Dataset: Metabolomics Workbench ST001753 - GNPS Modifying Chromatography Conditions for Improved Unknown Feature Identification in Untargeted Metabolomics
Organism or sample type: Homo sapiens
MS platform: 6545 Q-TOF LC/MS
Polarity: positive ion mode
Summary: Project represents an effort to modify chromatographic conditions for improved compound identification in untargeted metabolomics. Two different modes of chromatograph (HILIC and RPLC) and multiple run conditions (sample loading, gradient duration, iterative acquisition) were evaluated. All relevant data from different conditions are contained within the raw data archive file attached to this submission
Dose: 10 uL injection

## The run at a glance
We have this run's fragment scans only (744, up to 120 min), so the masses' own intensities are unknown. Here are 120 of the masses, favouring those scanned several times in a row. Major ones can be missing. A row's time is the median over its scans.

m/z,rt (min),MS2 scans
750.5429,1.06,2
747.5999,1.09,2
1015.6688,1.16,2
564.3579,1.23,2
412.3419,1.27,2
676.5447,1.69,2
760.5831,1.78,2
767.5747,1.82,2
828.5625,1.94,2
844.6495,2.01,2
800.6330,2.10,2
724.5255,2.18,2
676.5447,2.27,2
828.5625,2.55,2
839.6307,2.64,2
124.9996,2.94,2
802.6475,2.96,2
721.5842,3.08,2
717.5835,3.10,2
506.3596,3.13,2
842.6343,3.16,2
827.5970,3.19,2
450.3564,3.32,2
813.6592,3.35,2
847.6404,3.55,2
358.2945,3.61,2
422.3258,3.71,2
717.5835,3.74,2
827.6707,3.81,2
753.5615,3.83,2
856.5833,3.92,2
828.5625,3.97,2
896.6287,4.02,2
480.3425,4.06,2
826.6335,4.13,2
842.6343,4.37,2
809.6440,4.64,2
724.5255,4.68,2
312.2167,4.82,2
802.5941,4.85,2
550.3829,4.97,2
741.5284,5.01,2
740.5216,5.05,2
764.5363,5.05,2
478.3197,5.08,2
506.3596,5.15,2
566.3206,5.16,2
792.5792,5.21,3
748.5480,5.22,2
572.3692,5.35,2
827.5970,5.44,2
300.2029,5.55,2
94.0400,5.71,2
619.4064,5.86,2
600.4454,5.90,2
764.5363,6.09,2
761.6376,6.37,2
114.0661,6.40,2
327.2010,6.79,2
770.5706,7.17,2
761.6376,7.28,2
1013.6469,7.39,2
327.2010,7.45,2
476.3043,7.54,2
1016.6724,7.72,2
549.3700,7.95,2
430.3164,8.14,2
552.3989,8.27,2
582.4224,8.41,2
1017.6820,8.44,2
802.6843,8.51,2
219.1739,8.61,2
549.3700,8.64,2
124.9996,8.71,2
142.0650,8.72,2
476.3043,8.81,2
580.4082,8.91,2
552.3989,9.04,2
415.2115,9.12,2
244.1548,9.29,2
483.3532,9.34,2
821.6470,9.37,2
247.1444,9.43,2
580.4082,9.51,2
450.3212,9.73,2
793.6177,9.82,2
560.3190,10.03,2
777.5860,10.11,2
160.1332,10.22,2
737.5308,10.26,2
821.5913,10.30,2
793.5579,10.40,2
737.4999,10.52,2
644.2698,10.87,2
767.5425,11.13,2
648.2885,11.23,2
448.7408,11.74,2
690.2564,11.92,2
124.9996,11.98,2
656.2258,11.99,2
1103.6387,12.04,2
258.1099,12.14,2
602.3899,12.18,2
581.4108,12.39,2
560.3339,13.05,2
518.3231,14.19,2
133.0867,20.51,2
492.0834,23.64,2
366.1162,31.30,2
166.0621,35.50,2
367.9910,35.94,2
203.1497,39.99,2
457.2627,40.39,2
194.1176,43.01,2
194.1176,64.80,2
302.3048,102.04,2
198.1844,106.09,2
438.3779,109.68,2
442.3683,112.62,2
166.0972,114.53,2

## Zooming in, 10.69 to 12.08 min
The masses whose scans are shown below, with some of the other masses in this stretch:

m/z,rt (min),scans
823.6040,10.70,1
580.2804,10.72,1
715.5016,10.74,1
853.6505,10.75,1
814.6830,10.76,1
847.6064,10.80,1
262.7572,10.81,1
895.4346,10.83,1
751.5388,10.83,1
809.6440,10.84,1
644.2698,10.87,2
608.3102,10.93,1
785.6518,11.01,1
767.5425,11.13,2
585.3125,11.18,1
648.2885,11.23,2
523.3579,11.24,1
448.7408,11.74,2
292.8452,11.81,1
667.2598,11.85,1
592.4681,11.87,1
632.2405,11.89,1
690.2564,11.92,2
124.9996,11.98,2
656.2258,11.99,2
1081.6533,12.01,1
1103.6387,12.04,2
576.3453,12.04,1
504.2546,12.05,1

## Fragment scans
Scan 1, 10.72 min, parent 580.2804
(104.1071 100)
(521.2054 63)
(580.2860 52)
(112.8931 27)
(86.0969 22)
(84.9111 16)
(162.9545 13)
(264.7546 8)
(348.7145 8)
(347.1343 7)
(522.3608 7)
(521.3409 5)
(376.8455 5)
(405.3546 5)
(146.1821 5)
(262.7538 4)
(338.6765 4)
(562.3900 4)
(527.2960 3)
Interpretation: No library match. No confident formula. Precursor loses C3H9N to 521.2054. By mass alone: 104.1071 C5H14NO+, 86.0969 C5H12N+. Commonly read as 104.1071 (choline), 86.0969 (leucine or isoleucine immonium), though other structures fit.

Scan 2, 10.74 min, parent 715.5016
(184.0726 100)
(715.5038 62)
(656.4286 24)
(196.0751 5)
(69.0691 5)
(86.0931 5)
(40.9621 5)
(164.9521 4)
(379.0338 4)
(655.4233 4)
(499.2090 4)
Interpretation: Likely formula C38H68NO8P ([M+NH4]+, ion C38H72N2O8P+). (p = 0.81).
Annotated peaks:
  69.0691 C5H9+
  196.0751 C13H10NO+
  656.4286 C35H63NO8P+ (C3H9N lost)
  715.5038 C38H72N2O8P+ (precursor)

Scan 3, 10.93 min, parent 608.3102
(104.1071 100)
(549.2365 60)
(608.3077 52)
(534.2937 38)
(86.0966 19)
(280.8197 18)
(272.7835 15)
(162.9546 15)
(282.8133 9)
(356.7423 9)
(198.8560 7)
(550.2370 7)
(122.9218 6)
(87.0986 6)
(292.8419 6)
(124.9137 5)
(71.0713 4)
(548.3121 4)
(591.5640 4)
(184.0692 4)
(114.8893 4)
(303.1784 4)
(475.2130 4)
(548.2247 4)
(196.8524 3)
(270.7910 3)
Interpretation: A weak lead: LPC 22:5, C30H52NO7P, [M+K]+. (p = 0.59).
Annotated peaks:
  86.0966 C5H12N+
  104.1071 C5H14NO+
  162.9546 C2H5KO4P+
  549.2365 C27H43KO7P+ (C3H9N lost)
  608.3077 C30H52KNO7P+ (precursor)

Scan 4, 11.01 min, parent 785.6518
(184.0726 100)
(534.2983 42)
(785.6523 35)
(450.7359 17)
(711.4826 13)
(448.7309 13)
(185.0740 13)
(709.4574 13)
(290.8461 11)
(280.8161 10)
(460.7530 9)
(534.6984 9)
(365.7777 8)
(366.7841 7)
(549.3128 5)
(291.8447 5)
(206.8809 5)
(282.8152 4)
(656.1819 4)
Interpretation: [M+H]+ of SM 40:2;O2, C45H89N2O6P (rule-based lipid annotation). Sum composition; the individual chains are not resolved.

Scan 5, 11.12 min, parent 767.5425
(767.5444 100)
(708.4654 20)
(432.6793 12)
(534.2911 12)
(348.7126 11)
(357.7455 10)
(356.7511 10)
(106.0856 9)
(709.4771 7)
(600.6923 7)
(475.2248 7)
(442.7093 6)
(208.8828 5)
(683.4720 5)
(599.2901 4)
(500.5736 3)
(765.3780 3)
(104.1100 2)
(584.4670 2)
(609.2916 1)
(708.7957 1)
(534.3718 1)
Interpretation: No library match. No confident formula. Precursor loses C3H9N to 708.4654. By mass alone: 106.0856 C4H12NO2+.

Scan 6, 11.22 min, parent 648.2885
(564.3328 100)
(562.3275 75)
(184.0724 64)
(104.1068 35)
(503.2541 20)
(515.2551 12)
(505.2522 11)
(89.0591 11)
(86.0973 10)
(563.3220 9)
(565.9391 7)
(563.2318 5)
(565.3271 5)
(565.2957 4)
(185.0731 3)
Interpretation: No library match. No confident formula. By mass alone: 104.1068 C5H14NO+, 89.0591 C4H9O2+, 86.0973 C5H12N+. Commonly read as 104.1068 (choline), though other structures fit.

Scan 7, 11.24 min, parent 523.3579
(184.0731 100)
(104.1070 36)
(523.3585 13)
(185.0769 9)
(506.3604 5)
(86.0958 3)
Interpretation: Composition C26H53NO7P+; not identified further. (p = 0.95) Class: Glycerophospholipids. What was isolated is the M+1 isotope of that ion.

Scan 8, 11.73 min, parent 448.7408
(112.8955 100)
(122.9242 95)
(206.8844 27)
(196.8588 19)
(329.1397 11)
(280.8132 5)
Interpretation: Likely inorganic or metal-containing ion. (p = 0.80)

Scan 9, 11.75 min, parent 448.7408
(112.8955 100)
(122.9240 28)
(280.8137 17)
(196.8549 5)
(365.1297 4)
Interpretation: Likely inorganic or metal-containing ion. (p = 0.80)

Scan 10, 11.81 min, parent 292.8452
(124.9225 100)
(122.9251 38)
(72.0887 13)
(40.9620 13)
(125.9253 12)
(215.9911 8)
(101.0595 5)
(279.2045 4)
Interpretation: Likely inorganic or metal-containing ion. (p = 0.80)

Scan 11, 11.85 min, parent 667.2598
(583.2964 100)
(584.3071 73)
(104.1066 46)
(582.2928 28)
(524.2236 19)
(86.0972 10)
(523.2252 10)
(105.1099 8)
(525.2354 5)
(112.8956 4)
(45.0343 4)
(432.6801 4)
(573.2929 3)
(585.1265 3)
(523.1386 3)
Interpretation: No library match. No confident formula. By mass alone: 104.1066 C5H14NO+, 86.0972 C5H12N+. Commonly read as 104.1066 (choline), though other structures fit.

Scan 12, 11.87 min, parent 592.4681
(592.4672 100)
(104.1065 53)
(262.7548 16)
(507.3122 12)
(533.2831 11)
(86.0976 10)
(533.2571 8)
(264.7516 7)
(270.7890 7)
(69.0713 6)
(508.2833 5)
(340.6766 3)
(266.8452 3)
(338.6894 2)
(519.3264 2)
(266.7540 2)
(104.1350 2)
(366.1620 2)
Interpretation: Probably LPC O-24:1, C32H66NO6P, as [M+H]+.

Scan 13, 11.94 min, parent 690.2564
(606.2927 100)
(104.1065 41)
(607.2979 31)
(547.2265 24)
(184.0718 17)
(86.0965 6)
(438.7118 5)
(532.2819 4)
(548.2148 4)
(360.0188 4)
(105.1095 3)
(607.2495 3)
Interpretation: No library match. No confident formula. By mass alone: 104.1065 C5H14NO+, 86.0965 C5H12N+. Commonly read as 104.1065 (choline), though other structures fit.

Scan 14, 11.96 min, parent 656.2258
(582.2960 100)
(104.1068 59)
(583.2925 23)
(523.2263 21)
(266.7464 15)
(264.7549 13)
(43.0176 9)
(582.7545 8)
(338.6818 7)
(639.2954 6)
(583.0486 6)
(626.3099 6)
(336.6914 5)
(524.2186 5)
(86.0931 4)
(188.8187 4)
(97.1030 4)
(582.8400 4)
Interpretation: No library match. No confident formula. By mass alone: 104.1068 C5H14NO+, 43.0176 C2H3O+. Commonly read as 104.1068 (choline), though other structures fit.

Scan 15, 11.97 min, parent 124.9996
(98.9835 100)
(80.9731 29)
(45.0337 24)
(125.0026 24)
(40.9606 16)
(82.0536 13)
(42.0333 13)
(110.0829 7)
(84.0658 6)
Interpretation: Ion formula probably C2H6O4P+. (p = 0.53).
Annotated peaks:
  45.0337 C2H5O+ (HPO3 lost)
  80.9731 H2O3P+ (C2H4O lost)
  98.9835 H4O4P+ (C2H2 lost)

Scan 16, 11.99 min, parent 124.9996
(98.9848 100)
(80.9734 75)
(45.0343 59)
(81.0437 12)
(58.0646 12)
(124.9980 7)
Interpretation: Likely formula C2H5O4P ([M+H]+, ion C2H6O4P+). (p = 0.74).
Possible structures (probability):
  O=P1(O)OCCO1 as [M+H]+ 39%
  2-Hydroxyethyl phosphate, O=P(O)(O)OCCO as [M+H-H2O]+ 8%
  none of these 53%
Annotated peaks:
  45.0343 C2H5O+ (HPO3 lost)
  80.9734 H2O3P+ (C2H4O lost)
  98.9848 H4O4P+ (C2H2 lost)

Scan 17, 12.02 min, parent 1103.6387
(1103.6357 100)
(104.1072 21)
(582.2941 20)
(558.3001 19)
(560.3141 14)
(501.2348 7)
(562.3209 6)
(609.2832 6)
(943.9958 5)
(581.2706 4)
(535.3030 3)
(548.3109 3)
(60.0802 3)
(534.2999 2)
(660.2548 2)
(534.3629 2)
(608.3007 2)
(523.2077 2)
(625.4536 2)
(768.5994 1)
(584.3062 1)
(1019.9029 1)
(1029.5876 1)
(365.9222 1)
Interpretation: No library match. No confident formula. By mass alone: 104.1072 C5H14NO+, 60.0802 C3H10N+. Commonly read as 104.1072 (choline), though other structures fit.

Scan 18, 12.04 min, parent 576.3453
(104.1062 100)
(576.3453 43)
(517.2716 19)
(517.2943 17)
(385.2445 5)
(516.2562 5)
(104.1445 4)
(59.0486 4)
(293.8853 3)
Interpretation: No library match. No confident formula. Precursor loses C3H9N to 517.2716. By mass alone: 104.1062 C5H14NO+. Commonly read as 104.1062 (choline), though other structures fit.

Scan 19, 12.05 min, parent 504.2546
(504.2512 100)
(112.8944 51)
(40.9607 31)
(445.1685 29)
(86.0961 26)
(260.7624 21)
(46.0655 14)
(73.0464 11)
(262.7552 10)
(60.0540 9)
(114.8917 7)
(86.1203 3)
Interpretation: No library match. No confident formula. By mass alone: 86.0961 C5H12N+, 46.0655 C2H8N+. Commonly read as 86.0961 (leucine or isoleucine immonium), though other structures fit.

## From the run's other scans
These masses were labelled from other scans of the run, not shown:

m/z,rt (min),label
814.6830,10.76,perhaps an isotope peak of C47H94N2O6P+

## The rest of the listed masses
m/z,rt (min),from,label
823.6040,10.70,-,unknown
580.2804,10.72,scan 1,unknown
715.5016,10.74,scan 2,probably C38H68NO8P [M+NH4]+
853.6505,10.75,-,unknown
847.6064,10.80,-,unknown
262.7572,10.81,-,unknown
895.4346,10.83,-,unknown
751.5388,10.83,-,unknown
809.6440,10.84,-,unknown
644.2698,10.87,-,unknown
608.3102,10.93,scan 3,"tentatively LPC 22:5, C30H52NO7P [M+K]+"
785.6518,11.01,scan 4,"SM 40:2;O2, C45H89N2O6P [M+H]+"
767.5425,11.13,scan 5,unknown
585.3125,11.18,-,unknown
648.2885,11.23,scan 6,unknown
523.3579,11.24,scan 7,perhaps an isotope peak of C26H53NO7P+
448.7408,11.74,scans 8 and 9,probably an inorganic or metal-containing ion
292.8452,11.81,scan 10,probably an inorganic or metal-containing ion
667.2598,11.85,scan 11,unknown
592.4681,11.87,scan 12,"likely LPC O-24:1, C32H66NO6P [M+H]+"
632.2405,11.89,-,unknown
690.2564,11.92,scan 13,unknown
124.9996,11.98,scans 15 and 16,probably C2H5O4P [M+H]+
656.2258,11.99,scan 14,unknown
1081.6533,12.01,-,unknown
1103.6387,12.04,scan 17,unknown
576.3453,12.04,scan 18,unknown
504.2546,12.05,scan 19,unknown